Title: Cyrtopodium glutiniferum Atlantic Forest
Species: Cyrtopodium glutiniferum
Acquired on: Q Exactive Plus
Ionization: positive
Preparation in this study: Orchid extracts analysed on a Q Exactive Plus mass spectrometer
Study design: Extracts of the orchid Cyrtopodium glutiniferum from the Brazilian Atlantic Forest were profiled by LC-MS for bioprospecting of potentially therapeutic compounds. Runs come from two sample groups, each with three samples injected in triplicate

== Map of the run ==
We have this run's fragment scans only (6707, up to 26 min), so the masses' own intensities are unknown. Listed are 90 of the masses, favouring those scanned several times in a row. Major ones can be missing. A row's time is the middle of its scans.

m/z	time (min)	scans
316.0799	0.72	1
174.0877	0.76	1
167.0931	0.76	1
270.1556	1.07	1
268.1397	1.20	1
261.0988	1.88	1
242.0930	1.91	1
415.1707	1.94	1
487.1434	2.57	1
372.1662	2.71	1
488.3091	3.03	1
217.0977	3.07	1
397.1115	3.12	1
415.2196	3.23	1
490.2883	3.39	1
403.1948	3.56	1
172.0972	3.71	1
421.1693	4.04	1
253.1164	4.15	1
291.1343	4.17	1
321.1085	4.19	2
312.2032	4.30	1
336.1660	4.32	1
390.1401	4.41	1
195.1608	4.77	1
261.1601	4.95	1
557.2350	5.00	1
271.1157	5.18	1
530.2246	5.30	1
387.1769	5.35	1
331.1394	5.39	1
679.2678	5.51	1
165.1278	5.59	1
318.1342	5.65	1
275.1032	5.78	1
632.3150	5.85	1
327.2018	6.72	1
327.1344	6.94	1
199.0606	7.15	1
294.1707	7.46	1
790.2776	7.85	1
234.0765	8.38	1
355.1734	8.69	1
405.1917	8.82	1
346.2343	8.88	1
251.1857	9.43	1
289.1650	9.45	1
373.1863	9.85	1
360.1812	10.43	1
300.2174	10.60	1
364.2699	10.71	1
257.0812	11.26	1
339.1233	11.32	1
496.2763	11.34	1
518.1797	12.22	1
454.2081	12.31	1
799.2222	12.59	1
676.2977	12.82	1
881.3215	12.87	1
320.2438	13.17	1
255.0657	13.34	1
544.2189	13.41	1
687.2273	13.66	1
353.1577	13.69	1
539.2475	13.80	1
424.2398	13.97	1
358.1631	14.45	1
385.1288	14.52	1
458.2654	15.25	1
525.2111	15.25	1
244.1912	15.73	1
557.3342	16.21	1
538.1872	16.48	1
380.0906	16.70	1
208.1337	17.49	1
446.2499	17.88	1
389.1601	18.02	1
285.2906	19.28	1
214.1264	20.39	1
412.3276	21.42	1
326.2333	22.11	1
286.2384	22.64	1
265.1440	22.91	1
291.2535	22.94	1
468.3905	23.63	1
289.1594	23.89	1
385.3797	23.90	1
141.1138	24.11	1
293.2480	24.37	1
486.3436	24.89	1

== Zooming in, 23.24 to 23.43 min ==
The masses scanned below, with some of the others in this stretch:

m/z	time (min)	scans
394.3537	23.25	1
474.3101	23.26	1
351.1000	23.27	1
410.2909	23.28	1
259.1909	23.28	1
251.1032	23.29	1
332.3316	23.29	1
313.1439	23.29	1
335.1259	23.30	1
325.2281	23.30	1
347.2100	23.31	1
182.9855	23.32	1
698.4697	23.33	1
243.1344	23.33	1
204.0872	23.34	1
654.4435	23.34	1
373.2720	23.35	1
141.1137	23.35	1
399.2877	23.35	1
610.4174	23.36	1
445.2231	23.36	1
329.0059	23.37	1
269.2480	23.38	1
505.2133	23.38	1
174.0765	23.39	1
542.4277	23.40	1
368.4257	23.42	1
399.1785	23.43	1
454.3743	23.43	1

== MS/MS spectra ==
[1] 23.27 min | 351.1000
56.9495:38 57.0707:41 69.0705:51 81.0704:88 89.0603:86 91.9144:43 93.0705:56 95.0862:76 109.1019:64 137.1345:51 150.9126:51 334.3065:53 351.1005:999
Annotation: C19H20KO4+; most likely C19H20O4 as [M+K]+. No structure assigned. Another ion of the same compound would help confirm this. Estimated probability 0.91.
Peak formulas, by exact mass:
351.1005 = precursor
109.1019 = C8H13+
95.0862 = C7H11+
93.0705 = C7H9+
81.0704 = C6H9+
69.0705 = C5H9+
57.0707 = C4H9+

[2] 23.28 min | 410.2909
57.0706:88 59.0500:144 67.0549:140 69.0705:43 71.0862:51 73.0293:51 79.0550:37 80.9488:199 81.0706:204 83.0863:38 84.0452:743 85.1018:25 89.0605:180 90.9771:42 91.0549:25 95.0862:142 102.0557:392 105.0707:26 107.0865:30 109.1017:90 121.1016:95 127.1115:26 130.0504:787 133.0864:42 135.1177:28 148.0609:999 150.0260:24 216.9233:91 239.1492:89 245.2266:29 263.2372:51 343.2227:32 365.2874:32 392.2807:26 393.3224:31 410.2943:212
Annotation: C23H40NO5+; most likely C23H39NO5 as [M+H]+. No structure assigned. Estimated probability 0.94.
Peak formulas, by exact mass:
410.2943 = precursor
148.0609 = C5H10NO4+
130.0504 = C5H8NO3+
121.1016 = C9H13+
109.1017 = C8H13+
102.0557 = C4H8NO2+
95.0862 = C7H11+
84.0452 = C4H6NO+
81.0706 = C6H9+
73.0293 = C3H5O2+
71.0862 = C5H11+
69.0705 = C5H9+
67.0549 = C5H7+
59.0500 = C3H7O+
57.0706 = C4H9+

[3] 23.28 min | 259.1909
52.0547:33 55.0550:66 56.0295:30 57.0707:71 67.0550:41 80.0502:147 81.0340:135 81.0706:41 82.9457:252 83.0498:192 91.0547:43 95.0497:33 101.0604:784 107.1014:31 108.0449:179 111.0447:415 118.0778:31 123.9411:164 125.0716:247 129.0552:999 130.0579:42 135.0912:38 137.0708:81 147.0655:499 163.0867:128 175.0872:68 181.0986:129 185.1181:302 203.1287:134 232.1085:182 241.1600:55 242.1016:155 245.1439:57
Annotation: C14H27O4+; most likely C14H26O4 as [M+H]+. No structure assigned. Estimated probability 0.99.
Peak formulas, by exact mass:
203.1287 = C10H19O4+ (C4H8 lost)
185.1181 = C10H17O3+ (C4H10O lost)
147.0655 = C6H11O4+
129.0552 = C6H9O3+
111.0447 = C6H7O2+
101.0604 = C5H9O2+
91.0547 = C7H7+
83.0498 = C5H7O+
81.0706 = C6H9+
81.0340 = C5H5O+
67.0550 = C5H7+
57.0707 = C4H9+
55.0550 = C4H7+
Ranked candidates for C14H26O4 [M+H]+:
dibutyladipate, CCCCOC(=O)CCCCC(=O)OCCCC: 15%
Diisobutyl adipate, CC(C)COC(=O)CCCCC(=O)OCC(C)C: 11%
something else: 74%

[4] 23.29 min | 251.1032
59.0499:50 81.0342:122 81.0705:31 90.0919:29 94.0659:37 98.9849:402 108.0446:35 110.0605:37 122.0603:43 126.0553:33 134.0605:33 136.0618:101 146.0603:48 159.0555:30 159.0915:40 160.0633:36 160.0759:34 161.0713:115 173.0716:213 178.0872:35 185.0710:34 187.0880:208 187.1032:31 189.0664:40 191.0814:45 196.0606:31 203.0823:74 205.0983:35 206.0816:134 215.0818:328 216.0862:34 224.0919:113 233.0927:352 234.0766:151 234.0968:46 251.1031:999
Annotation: Composition C12H15N2O4+; not identified further. Estimated probability 0.97.
Peak formulas, by exact mass:
251.1031 = precursor
234.0766 = C12H12NO4+ (NH3 lost)
233.0927 = C12H13N2O3+ (H2O lost)
215.0818 = C12H11N2O2+ (2 H2O lost)
206.0816 = C11H12NO3+ (CH3NO lost)
205.0983 = C11H13N2O2+ (CH2O2 lost)
203.0823 = C11H11N2O2+ (CH4O2 lost)
196.0606 = C9H10NO4+ (C3H5N lost)
189.0664 = C10H9N2O2+ (C2H6O2 lost)
187.0880 = C11H11N2O+ (CH2O2 + H2O lost)
185.0710 = C11H9N2O+
178.0872 = C10H12NO2+ (C2H3NO2 lost)
173.0716 = C10H9N2O+ (C2H6O3 lost)
161.0713 = C9H9N2O+ (C3H6O3 lost)
160.0759 = C10H10NO+ (C2H5NO3 lost)
159.0555 = C9H7N2O+ (C3H8O3 lost)
146.0603 = C9H8NO+
136.0618 = C4H10NO4+
134.0605 = C8H8NO+
126.0553 = C6H8NO2+
122.0603 = C7H8NO+
110.0605 = C6H8NO+
108.0446 = C6H6NO+
94.0659 = C6H8N+
81.0705 = C6H9+
81.0342 = C5H5O+
59.0499 = C3H7O+

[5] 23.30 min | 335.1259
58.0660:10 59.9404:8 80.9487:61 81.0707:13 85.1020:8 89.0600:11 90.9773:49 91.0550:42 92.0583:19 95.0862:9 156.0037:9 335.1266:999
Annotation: Appears at about the same time as scan 1, and the two masses fit one molecule, C19H20O4, as [M+K]+ there and [M+Na]+ here. The ion is then C19H20NaO4+.

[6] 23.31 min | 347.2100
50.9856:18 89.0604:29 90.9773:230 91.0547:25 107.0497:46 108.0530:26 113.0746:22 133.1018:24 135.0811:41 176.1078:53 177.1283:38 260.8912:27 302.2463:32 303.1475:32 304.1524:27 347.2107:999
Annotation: Composition C21H28N2NaO+; not identified further. Another ion of the same compound would help confirm this.

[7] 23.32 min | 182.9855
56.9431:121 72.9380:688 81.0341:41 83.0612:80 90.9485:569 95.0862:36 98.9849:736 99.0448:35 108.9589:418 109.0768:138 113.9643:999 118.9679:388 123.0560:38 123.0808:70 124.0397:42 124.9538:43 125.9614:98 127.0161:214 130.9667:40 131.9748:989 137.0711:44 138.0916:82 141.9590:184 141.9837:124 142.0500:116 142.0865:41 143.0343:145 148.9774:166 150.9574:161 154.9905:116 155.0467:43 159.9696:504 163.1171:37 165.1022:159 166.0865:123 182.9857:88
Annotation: Reads as inorganic or metal-containing ion. Estimated probability 0.65.

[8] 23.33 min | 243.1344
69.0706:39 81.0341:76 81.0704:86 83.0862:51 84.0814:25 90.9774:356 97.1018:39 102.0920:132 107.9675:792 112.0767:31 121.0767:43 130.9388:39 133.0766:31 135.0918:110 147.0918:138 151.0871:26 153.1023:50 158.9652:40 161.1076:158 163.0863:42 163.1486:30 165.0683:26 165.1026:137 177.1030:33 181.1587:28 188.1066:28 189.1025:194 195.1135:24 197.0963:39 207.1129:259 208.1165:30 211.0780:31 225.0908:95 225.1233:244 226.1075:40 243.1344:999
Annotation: Ion formula probably C11H19N2O4+.

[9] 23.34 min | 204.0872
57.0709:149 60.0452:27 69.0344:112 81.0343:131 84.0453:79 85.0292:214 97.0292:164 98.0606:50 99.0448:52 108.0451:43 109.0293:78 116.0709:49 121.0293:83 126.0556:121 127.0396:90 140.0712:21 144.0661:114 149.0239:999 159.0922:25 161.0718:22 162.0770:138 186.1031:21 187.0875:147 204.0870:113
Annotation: Composition C8H14NO5+; not identified further. May be an in-source fragment.

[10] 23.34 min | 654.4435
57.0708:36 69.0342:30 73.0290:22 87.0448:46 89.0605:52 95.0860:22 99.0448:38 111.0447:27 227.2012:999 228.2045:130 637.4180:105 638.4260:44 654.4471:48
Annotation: C32H64NO12+; most likely C32H60O12 as [M+NH4]+. No structure assigned. Estimated probability 0.88.
Peak formulas, by exact mass:
654.4471 = precursor
637.4180 = C32H61O12+ (NH3 lost)
227.2012 = C14H27O2+
89.0605 = C4H9O2+
87.0448 = C4H7O2+
Ranked candidates for C32H60O12 [M+NH4]+:
CCCCCCCCCCCC(=O)OCCOCCOCCOCCOCCOCCOCCOC(=O)CCCCC(=O)O: 10%
CCCCCCCCCCCC(=O)OCCOCCOCCOCCOCCOCCOCCOC1COC2C(O)COC12 (in silico): 3%
something else: 87%

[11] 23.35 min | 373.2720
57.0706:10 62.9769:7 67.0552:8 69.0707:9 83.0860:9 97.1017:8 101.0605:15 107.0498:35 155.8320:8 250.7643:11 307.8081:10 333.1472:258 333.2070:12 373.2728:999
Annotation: By mass alone: 107.0498 C7H7O+, 101.0605 C5H9O2+. Formula: undetermined. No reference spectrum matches.

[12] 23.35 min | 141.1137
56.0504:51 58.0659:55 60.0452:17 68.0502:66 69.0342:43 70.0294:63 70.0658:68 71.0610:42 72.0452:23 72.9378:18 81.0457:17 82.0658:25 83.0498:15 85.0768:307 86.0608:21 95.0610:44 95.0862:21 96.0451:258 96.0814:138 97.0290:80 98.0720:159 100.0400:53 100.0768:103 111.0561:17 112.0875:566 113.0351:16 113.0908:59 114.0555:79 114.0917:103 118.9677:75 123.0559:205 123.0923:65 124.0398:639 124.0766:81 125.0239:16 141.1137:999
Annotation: C6H13N4+; most likely C6H12N4 as [M+H]+. No structure assigned.

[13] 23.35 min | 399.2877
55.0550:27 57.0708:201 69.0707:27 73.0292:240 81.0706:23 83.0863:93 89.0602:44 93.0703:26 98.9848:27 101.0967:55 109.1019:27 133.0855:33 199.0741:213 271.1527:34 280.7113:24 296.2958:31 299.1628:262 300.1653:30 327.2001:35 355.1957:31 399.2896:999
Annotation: By mass alone: 109.1019 C8H13+, 101.0967 C6H13O+, 93.0703 C7H9+, 89.0602 C4H9O2+, 83.0863 C6H11+, 81.0706 C6H9+, 73.0292 C3H5O2+, 69.0707 C5H9+, 55.0550 C4H7+. Formula: undetermined. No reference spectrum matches.

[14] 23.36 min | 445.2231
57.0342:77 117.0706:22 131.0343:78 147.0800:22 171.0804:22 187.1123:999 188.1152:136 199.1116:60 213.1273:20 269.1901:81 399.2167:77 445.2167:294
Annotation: By mass alone: 131.0343 C5H7O4+, 57.0342 C3H5O+. Formula: undetermined. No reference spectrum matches.

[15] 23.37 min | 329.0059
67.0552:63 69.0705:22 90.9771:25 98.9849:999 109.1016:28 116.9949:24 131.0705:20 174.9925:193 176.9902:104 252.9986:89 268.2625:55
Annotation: Ranked ion formulas (unconfirmed): C12H10O9P+, score 0.52. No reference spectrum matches.

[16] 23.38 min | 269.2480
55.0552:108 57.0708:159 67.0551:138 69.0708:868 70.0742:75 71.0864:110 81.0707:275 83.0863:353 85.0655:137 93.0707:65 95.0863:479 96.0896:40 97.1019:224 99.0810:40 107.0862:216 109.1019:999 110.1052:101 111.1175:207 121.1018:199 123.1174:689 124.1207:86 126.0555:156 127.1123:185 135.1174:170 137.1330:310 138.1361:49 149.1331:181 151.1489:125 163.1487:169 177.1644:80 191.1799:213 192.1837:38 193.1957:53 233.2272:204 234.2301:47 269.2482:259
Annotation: C17H33O2+; most likely C17H32O2 as [M+H]+. No structure assigned. Estimated probability 0.86.
Peak formulas, by exact mass:
269.2482 = precursor
233.2272 = C17H29+ (2 H2O lost)
193.1957 = C14H25+ (C3H8O2 lost)
191.1799 = C14H23+
151.1489 = C11H19+
137.1330 = C10H17+
135.1174 = C10H15+
127.1123 = C8H15O+
123.1174 = C9H15+
121.1018 = C9H13+
111.1175 = C8H15+
109.1019 = C8H13+
107.0862 = C8H11+
97.1019 = C7H13+
95.0863 = C7H11+
93.0707 = C7H9+
85.0655 = C5H9O+
83.0863 = C6H11+
81.0707 = C6H9+
71.0864 = C5H11+
69.0708 = C5H9+
67.0551 = C5H7+
57.0708 = C4H9+
55.0552 = C4H7+
Ranked candidates for C17H32O2 [M+H]+:
CC(O)CC1C(C)(O)CCC2C(C)(C)CCCC21C: 16%
something else: 84%

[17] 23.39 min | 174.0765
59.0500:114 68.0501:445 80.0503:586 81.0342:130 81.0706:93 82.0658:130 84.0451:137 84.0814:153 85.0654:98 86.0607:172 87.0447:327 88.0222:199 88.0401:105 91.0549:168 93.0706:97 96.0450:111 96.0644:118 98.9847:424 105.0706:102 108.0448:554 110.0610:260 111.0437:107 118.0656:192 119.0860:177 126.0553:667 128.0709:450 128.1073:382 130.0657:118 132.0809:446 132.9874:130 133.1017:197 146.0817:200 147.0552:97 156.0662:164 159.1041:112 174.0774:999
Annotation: Ion formula probably C7H12NO4+. Estimated probability 0.76.
Peak formulas, by exact mass:
174.0774 = precursor
156.0662 = C7H10NO3+ (H2O lost)
146.0817 = C6H12NO3+ (CO lost)
128.0709 = C6H10NO2+ (CH2O2 lost)
126.0553 = C6H8NO2+ (CH4O2 lost)
111.0437 = C6H7O2+ (CH5NO2 lost)
110.0610 = C6H8NO+ (CH2O2 + H2O lost)
108.0448 = C6H6NO+
96.0450 = C5H6NO+ (C2H6O3 lost)
88.0401 = C3H6NO2+ (C4H6O2 lost)
87.0447 = C4H7O2+ (C3H5NO2 lost)
86.0607 = C4H8NO+ (C3H4O3 lost)
85.0654 = C5H9O+ (C2H3NO3 lost)
84.0814 = C5H10N+ (C2H2O4 lost)
84.0451 = C4H6NO+ (C3H6O3 lost)
82.0658 = C5H8N+ (C2H4O4 lost)
81.0706 = C6H9+ (CH3NO4 lost)
81.0342 = C5H5O+ (C2H7NO3 lost)
80.0503 = C5H6N+ (C2H6O4 lost)
68.0501 = C4H6N+
59.0500 = C3H7O+

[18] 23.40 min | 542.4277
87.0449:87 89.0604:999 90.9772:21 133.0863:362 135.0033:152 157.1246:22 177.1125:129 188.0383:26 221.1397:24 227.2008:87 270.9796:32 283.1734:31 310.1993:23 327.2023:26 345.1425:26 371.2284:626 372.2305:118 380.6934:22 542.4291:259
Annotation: C27H60NO9+; most likely C27H56O9 as [M+NH4]+. No structure assigned. Estimated probability 0.96. Class: Organooxygen compounds.
Peak formulas, by exact mass:
542.4291 = precursor
177.1125 = C8H17O4+
133.0863 = C6H13O3+
89.0604 = C4H9O2+
87.0449 = C4H7O2+
Ranked candidates for C27H56O9 [M+NH4]+:
CCCCCCCCCCCOCCOCCOCCOCCOCCOCCOCCOCCO: 18%
CCCCCCCCCC(C)OCCOCCOCCOCCOCCOCCOCCOCCO (in silico): 10%
CCCCCCCCC(CC)OCCOCCOCCOCCOCCOCCOCCOCCO (in silico): 4%
something else: 68%

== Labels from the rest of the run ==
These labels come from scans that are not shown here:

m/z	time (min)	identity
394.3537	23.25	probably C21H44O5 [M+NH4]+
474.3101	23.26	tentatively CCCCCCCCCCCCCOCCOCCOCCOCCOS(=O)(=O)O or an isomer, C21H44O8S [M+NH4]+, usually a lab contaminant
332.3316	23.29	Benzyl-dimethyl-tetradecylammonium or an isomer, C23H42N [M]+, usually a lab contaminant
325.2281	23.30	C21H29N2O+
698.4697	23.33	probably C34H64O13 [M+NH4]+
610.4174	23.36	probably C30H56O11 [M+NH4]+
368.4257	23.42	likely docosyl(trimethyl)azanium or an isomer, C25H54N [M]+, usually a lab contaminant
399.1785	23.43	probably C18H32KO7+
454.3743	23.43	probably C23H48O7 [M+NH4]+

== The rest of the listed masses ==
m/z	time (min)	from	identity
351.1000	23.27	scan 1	probably C19H20O4 [M+K]+
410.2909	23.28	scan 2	probably C23H39NO5 [M+H]+
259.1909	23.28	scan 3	probably C14H26O4 [M+H]+
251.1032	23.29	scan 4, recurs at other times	C12H15N2O4+ (perhaps background, or a peak's tail)
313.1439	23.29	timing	probably [M+H]+ of the molecule that gives 351.1000 (C19H20O4)
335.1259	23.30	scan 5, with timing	probably [M+Na]+ of the molecule that gives 351.1000 (C19H20O4)
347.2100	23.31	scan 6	probably C21H28N2NaO+
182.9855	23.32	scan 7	probably an inorganic or metal-containing ion
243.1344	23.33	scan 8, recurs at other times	tentatively C11H19N2O4+ (perhaps background, or a peak's tail)
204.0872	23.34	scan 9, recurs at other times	probably C8H14NO5+ (perhaps background, or a peak's tail)
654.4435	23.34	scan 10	probably C32H60O12 [M+NH4]+
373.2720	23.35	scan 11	no label
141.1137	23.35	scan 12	probably C6H12N4 [M+H]+
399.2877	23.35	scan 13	no label
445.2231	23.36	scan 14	no label
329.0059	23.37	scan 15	no label
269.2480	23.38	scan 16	probably C17H32O2 [M+H]+
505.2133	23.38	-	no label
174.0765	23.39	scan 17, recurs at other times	tentatively C7H12NO4+ (perhaps background, or a peak's tail)
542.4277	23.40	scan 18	probably C27H56O9 [M+NH4]+

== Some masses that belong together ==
- At 23.27 min, 3 masses probably come from one molecule, C19H20O4: 351.1000 [M+K]+, 313.1439 [M+H]+ and 335.1259 [M+Na]+.